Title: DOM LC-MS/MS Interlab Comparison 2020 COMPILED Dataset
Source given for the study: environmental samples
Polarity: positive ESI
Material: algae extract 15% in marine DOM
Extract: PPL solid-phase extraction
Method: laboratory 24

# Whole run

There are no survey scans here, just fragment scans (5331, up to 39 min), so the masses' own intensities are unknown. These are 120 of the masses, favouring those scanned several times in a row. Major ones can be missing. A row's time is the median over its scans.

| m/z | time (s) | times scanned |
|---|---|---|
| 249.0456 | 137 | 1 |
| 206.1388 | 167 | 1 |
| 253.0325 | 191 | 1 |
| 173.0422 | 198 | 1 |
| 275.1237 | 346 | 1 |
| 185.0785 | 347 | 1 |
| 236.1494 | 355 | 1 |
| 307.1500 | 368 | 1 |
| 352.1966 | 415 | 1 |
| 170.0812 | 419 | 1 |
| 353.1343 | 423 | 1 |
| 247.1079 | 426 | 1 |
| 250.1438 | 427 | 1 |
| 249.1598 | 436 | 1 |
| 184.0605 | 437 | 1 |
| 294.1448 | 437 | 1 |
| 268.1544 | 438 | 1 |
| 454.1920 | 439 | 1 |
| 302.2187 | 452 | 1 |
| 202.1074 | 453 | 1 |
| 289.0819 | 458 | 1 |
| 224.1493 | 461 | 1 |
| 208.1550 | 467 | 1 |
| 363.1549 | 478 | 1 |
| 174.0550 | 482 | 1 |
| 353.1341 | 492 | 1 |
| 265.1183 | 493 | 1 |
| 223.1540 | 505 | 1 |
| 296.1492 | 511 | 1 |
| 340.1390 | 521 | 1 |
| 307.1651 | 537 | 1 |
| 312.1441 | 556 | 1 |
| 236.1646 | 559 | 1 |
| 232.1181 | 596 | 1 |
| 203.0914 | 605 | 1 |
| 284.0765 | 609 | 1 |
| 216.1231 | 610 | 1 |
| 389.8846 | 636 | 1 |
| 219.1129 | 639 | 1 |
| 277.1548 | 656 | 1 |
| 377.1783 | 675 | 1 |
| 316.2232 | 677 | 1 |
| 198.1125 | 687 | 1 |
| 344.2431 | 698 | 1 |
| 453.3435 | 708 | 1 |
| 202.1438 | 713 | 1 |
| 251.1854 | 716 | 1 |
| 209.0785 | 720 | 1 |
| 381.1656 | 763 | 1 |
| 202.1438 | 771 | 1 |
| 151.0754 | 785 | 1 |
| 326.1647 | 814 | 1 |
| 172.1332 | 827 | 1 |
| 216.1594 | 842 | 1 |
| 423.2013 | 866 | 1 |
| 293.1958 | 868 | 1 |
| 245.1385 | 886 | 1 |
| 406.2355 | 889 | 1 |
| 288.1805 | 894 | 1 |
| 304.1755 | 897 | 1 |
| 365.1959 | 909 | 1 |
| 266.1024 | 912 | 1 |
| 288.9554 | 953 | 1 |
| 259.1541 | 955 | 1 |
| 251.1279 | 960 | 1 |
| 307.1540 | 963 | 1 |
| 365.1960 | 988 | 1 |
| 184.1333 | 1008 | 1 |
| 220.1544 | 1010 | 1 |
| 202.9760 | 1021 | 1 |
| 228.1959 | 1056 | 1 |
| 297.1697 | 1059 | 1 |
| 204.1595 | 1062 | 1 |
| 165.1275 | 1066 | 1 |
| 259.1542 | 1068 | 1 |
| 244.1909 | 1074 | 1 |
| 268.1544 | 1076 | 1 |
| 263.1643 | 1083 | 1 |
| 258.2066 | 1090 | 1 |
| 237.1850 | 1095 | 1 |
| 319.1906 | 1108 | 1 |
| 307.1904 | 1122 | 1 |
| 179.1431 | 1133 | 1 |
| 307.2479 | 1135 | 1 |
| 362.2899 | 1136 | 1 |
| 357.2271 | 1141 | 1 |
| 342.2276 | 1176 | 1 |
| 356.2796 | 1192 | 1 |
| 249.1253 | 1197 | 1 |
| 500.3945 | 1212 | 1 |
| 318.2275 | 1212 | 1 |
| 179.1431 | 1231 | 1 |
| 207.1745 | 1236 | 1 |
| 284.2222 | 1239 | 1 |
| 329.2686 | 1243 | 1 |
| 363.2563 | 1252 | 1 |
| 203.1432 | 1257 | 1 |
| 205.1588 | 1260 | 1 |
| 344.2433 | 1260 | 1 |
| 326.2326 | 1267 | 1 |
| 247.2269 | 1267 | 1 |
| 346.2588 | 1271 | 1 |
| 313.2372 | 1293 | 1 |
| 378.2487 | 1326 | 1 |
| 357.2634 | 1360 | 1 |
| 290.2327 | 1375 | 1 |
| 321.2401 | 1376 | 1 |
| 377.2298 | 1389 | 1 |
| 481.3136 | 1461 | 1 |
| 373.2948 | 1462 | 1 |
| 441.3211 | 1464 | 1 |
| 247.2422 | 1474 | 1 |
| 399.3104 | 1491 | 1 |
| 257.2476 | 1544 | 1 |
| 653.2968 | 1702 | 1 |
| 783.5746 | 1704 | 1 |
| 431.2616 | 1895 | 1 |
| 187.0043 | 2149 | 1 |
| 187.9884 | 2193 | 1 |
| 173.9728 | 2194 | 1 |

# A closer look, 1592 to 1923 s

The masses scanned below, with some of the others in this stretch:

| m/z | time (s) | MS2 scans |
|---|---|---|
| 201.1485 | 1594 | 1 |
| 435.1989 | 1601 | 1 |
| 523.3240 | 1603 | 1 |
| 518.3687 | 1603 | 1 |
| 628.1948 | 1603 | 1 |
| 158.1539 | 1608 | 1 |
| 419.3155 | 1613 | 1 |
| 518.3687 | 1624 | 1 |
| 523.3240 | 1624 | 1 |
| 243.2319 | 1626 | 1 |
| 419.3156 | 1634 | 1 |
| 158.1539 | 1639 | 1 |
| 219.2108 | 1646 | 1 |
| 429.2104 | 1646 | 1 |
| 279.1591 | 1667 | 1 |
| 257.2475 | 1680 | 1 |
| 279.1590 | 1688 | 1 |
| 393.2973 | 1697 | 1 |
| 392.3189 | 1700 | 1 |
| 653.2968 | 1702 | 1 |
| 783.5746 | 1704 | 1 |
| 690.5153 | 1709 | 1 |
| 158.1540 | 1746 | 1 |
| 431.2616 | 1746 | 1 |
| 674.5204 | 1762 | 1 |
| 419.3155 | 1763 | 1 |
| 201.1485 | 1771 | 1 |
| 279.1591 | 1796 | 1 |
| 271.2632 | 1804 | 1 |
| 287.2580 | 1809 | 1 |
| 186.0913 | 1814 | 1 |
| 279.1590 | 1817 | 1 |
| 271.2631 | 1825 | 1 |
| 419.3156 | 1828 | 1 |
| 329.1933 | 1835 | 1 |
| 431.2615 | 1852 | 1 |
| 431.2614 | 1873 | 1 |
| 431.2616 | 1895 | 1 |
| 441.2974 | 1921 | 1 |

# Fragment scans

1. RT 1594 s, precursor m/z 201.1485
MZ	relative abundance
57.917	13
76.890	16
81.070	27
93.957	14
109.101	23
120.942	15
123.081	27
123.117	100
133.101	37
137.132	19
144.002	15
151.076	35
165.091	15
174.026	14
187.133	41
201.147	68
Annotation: C11H21O3+; most likely C11H20O3 as [M+H]+. No structure assigned.
Assigned peaks:
  81.070: C6H9+ loss of C5H12O3
  109.101: C8H13+ loss of C3H8O3
  123.081: C8H11O+
  123.117: C9H15+ loss of C2H6O3
  133.101: C10H13+
  137.132: C10H17+ loss of CH2O2 + H2O
  187.133: C10H19O3+ loss of CH2
  201.147: precursor

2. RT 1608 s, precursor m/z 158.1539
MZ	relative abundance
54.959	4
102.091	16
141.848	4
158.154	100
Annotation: C9H20NO+; most likely C9H19NO as [M+H]+. No structure assigned.
Assigned peaks:
  102.091: C5H12NO+ loss of C4H8
  158.154: precursor

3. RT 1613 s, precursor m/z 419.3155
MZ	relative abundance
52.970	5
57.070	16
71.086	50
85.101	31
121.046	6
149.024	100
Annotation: Precursor ion composition C26H43O4+; no structure assigned.
Assigned peaks:
  57.070: C4H9+
  71.086: C5H11+
  85.101: C6H13+
  149.024: C8H5O3+

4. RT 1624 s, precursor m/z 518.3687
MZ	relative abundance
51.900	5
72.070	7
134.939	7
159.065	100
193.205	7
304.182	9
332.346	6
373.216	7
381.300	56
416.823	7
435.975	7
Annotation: Ion formula probably C27H52NO8+. This ion alone may not settle the call.
Assigned peaks:
  159.065: C7H11O4+
  381.300: C23H41O4+ loss of C4H11NO4

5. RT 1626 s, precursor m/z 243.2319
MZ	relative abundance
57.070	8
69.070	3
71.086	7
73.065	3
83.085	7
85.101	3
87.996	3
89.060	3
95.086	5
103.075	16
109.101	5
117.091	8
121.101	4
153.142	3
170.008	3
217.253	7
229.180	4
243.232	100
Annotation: C15H31O2+; most likely C15H30O2 as [M+H]+. No structure assigned.
Ranked candidates for C15H30O2 [M+H]+:
  0.10 Methyl tetradecanoate, CCCCCCCCCCCCCC(=O)OC
  0.90 not listed
Assigned peaks:
  57.070: C4H9+ loss of C11H22O2
  69.070: C5H9+ loss of C10H22O2
  71.086: C5H11+ loss of C10H20O2
  73.065: C4H9O+ loss of C11H22O
  83.085: C6H11+ loss of C9H20O2
  85.101: C6H13+ loss of C9H18O2
  95.086: C7H11+
  103.075: C5H11O2+ loss of C10H20
  109.101: C8H13+
  117.091: C6H13O2+ loss of C9H18
  121.101: C9H13+
  243.232: precursor

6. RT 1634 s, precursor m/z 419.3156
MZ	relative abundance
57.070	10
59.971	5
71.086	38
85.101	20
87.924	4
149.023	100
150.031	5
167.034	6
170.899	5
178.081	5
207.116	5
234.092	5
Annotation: Level 4: C26H43O4+.
Assigned peaks:
  57.070: C4H9+
  71.086: C5H11+
  85.101: C6H13+
  149.023: C8H5O3+
  167.034: C8H7O4+

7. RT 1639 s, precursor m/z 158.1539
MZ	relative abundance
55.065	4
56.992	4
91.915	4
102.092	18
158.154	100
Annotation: C9H20NO+; most likely C9H19NO as [M+H]+. No structure assigned.
Assigned peaks:
  102.092: C5H12NO+ loss of C4H8
  158.154: precursor

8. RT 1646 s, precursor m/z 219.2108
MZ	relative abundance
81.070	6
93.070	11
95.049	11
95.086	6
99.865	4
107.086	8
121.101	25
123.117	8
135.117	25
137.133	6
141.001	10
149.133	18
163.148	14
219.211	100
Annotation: Composition C16H27+; not identified further.
Assigned peaks:
  81.070: C6H9+ loss of C10H18
  93.070: C7H9+ loss of C9H18
  95.086: C7H11+ loss of C9H16
  107.086: C8H11+ loss of C8H16
  121.101: C9H13+ loss of C7H14
  123.117: C9H15+ loss of C7H12
  135.117: C10H15+ loss of C6H12
  137.133: C10H17+ loss of C6H10
  149.133: C11H17+ loss of C5H10
  163.148: C12H19+ loss of C4H8
  219.211: precursor

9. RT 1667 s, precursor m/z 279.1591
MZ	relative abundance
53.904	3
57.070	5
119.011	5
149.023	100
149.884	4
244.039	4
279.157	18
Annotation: C16H23O4+; most likely C16H22O4 as [M+H]+. No structure assigned.
Assigned peaks:
  57.070: C4H9+
  149.023: C8H5O3+ loss of C8H18O
  279.157: precursor

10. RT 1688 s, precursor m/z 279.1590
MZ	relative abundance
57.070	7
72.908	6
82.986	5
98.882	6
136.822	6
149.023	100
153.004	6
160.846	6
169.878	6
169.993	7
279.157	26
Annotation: C16H23O4+; most likely C16H22O4 as [M+H]+. No structure assigned.
Assigned peaks:
  57.070: C4H9+
  149.023: C8H5O3+ loss of C8H18O
  279.157: precursor

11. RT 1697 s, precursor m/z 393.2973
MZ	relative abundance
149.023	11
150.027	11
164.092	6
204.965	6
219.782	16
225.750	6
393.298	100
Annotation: Composition C22H42NaO4+; not identified further. This ion alone may not settle the call.

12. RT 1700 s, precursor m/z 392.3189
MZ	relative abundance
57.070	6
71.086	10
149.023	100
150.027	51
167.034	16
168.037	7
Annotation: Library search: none. No confident formula. By mass alone: 71.086 C5H11+, 57.070 C4H9+.

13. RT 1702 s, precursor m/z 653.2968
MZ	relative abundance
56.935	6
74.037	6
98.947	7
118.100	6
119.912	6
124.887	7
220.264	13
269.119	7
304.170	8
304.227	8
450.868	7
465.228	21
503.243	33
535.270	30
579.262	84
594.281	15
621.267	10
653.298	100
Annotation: C37H41N4O7+; most likely C37H40N4O7 as [M+H]+. No structure assigned.
Ranked candidates for C37H40N4O7 [M+H]+:
  0.29 C=Cc1c(C)c2cc3nc(c4c5nc(cc6[nH]c(cc1[nH]2)c(C)c6CC)C(C)=C5C(=O)OC4(OC)C(=O)OC)C(CCC(=O)OC)C3C
  0.24 C=Cc1c2[nH]c(c1C)C=C1N=C(C(=C(O)C(=O)OC)C3=NC(=CC4=NC(=C2)C(C)=C4CC)C(C)=C3C(=O)OC)C(CCC(=O)OC)C1C
  0.03 CCC1=C(C=O)c2cc3[nH]c(cc4nc(c5c6[nH]c(cc1n2)c(C)c6C(=O)C5(OC)C(=O)OC)C(CCC(=O)OC)C4C)c(C)c3CC (in silico)
  0.44 not listed
Assigned peaks:
  304.170: C21H22NO+
  304.227: C19H30NO2+
  503.243: C31H35O6+ loss of C6H6N4O
  579.262: C34H35N4O5+ loss of C3H6O2
  653.298: precursor

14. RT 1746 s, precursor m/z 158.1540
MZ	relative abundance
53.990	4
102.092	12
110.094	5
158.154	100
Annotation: C9H20NO+; most likely C9H19NO as [M+H]+. No structure assigned.
Assigned peaks:
  102.092: C5H12NO+ loss of C4H8
  158.154: precursor

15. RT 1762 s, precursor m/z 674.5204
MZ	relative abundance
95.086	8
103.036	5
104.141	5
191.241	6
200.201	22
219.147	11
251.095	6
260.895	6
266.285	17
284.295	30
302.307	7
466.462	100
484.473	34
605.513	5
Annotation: C37H72NO9+; most likely C37H71NO9 as [M+H]+. No structure assigned.
Assigned peaks:
  95.086: C7H11+
  200.201: C12H26NO+
  266.285: C18H36N+
  284.295: C18H38NO+
  466.462: C30H60NO2+
  484.473: C30H62NO3+ loss of C7H10O6

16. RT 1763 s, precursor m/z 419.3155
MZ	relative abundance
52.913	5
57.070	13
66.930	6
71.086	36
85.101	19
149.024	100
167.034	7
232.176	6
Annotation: Formula only (level 4): ion C26H43O4+; adduct uncertain.
Assigned peaks:
  57.070: C4H9+
  71.086: C5H11+
  85.101: C6H13+
  149.024: C8H5O3+
  167.034: C8H7O4+

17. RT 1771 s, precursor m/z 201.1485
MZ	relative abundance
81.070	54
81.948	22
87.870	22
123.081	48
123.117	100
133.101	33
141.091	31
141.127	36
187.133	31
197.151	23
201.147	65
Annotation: C11H21O3+; most likely C11H20O3 as [M+H]+. No structure assigned.
Assigned peaks:
  81.070: C6H9+ loss of C5H12O3
  123.081: C8H11O+
  123.117: C9H15+ loss of C2H6O3
  133.101: C10H13+
  141.091: C8H13O2+ loss of C3H8O
  141.127: C9H17O+ loss of C2H4O2
  187.133: C10H19O3+ loss of CH2
  201.147: precursor

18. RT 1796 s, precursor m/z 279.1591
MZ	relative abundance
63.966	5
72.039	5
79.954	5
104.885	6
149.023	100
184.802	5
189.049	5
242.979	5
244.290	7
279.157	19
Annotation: C16H23O4+; most likely C16H22O4 as [M+H]+. No structure assigned.
Ranked candidates for C16H22O4 [M+H]+:
  0.14 Octyl hydrogen phthalate, CCCCCCCCOC(=O)c1ccccc1C(=O)O
  0.05 Dibutyl phthalate, CCCCOC(=O)c1ccccc1C(=O)OCCCC
  0.05 Diisobutyl phthalate, CC(C)COC(=O)c1ccccc1C(=O)OCC(C)C
  0.76 not listed
Assigned peaks:
  149.023: C8H5O3+ loss of C8H18O
  279.157: precursor

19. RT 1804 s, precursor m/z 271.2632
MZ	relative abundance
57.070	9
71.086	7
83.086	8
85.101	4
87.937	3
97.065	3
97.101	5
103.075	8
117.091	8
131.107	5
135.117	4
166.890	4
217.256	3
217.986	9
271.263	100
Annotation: C17H35O2+; most likely C17H34O2 as [M+H]+. No structure assigned.
Assigned peaks:
  57.070: C4H9+
  71.086: C5H11+
  83.086: C6H11+ loss of C11H24O2
  85.101: C6H13+ loss of C11H22O2
  97.065: C6H9O+
  97.101: C7H13+ loss of C10H22O2
  103.075: C5H11O2+ loss of C12H24
  117.091: C6H13O2+ loss of C11H22
  131.107: C7H15O2+ loss of C10H20
  135.117: C10H15+
  271.263: precursor

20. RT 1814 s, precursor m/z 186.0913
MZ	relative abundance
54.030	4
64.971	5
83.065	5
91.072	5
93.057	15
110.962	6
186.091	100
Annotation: C12H12NO+; most likely C12H11NO as [M+H]+. No structure assigned.

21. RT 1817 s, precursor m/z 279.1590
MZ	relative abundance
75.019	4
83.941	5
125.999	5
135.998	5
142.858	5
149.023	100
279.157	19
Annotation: C16H23O4+; most likely C16H22O4 as [M+H]+. No structure assigned.
Ranked candidates for C16H22O4 [M+H]+:
  0.15 Dibutyl phthalate, CCCCOC(=O)c1ccccc1C(=O)OCCCC
  0.06 Octyl hydrogen phthalate, CCCCCCCCOC(=O)c1ccccc1C(=O)O
  0.05 Diisobutyl phthalate, CC(C)COC(=O)c1ccccc1C(=O)OCC(C)C
  0.74 not listed
Assigned peaks:
  149.023: C8H5O3+ loss of C8H18O
  279.157: precursor

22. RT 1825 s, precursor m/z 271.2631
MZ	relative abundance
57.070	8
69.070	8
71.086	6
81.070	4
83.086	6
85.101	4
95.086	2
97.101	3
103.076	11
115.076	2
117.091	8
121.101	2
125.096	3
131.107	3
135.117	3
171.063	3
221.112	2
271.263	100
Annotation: C17H35O2+; most likely C17H34O2 as [M+H]+. No structure assigned.
Ranked candidates for C17H34O2 [M+H]+:
  0.36 Methyl hexadecanoate, CCCCCCCCCCCCCCCC(=O)OC
  0.64 not listed
Assigned peaks:
  57.070: C4H9+
  69.070: C5H9+
  71.086: C5H11+
  81.070: C6H9+
  83.086: C6H11+ loss of C11H24O2
  85.101: C6H13+ loss of C11H22O2
  95.086: C7H11+
  97.101: C7H13+ loss of C10H22O2
  103.076: C5H11O2+ loss of C12H24
  115.076: C6H11O2+ loss of C11H24
  117.091: C6H13O2+ loss of C11H22
  121.101: C9H13+
  125.096: C8H13O+
  131.107: C7H15O2+ loss of C10H20
  135.117: C10H15+
  271.263: precursor

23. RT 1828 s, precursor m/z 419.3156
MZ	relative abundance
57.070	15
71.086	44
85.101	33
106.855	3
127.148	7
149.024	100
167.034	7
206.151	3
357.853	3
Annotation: Formula only (level 4): ion C26H43O4+; adduct uncertain.
Assigned peaks:
  57.070: C4H9+
  71.086: C5H11+
  85.101: C6H13+
  127.148: C9H19+
  149.024: C8H5O3+
  167.034: C8H7O4+

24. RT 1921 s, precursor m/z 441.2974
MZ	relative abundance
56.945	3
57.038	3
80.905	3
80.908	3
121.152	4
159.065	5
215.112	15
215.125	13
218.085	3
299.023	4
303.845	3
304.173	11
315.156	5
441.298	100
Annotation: Composition C26H42NaO4+; not identified further. This ion alone may not settle the call.

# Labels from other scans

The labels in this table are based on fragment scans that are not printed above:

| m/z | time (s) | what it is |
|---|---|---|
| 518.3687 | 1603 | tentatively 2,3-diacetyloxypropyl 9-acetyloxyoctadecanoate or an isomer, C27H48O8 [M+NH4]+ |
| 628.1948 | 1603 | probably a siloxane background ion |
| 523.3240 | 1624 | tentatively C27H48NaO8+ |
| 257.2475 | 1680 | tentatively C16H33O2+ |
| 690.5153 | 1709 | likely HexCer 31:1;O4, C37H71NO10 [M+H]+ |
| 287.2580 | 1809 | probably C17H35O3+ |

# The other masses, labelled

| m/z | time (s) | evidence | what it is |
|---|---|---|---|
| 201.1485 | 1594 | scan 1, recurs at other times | probably C11H20O3 [M+H]+ (perhaps background, or a peak's tail) |
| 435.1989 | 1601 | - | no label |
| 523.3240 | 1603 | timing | probably [M+Na]+ of the molecule that gives 518.3687 (C27H48O8) |
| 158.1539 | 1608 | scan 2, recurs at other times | probably C9H19NO [M+H]+ (perhaps background, or a peak's tail) |
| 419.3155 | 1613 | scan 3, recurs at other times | C26H43O4+ (perhaps background, or a peak's tail) |
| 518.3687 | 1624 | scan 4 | tentatively C27H52NO8+ |
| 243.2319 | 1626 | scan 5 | probably C15H30O2 [M+H]+ |
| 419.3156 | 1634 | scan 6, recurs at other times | C26H43O4+ (perhaps background, or a peak's tail) |
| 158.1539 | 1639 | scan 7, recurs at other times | probably C9H19NO [M+H]+ (perhaps background, or a peak's tail) |
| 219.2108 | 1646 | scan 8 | C16H27+ |
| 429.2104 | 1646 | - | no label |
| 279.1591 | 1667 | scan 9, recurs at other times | probably C16H22O4 [M+H]+ (perhaps background, or a peak's tail) |
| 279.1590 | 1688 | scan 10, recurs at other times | probably C16H22O4 [M+H]+ (perhaps background, or a peak's tail) |
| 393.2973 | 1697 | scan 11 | probably C22H42NaO4+ |
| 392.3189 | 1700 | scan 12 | no label |
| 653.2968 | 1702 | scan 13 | probably C37H40N4O7 [M+H]+ |
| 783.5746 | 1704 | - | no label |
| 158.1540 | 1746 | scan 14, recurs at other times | probably C9H19NO [M+H]+ (perhaps background, or a peak's tail) |
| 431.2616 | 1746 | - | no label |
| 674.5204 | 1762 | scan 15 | probably C37H71NO9 [M+H]+ |
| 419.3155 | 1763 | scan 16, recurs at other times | C26H43O4+ (perhaps background, or a peak's tail) |
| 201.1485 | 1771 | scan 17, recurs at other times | probably C11H20O3 [M+H]+ (perhaps background, or a peak's tail) |
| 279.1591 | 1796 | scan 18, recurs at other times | probably C16H22O4 [M+H]+ (perhaps background, or a peak's tail) |
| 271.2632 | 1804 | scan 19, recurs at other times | probably C17H34O2 [M+H]+ (perhaps background, or a peak's tail) |
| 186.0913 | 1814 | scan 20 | probably C12H11NO [M+H]+ |
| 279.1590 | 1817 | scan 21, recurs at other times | probably C16H22O4 [M+H]+ (perhaps background, or a peak's tail) |
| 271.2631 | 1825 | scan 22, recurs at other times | probably C17H34O2 [M+H]+ (perhaps background, or a peak's tail) |
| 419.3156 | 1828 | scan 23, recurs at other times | C26H43O4+ (perhaps background, or a peak's tail) |
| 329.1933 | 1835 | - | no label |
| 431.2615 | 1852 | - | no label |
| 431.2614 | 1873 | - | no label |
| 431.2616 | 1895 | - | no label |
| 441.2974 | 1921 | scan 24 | probably C26H42NaO4+ |

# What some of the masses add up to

- At 1603 s, 2 masses probably come from one molecule, tentatively 2,3-diacetyloxypropyl 9-acetyloxyoctadecanoate or an isomer (C27H48O8): 518.3687 [M+NH4]+ and 523.3240 [M+Na]+.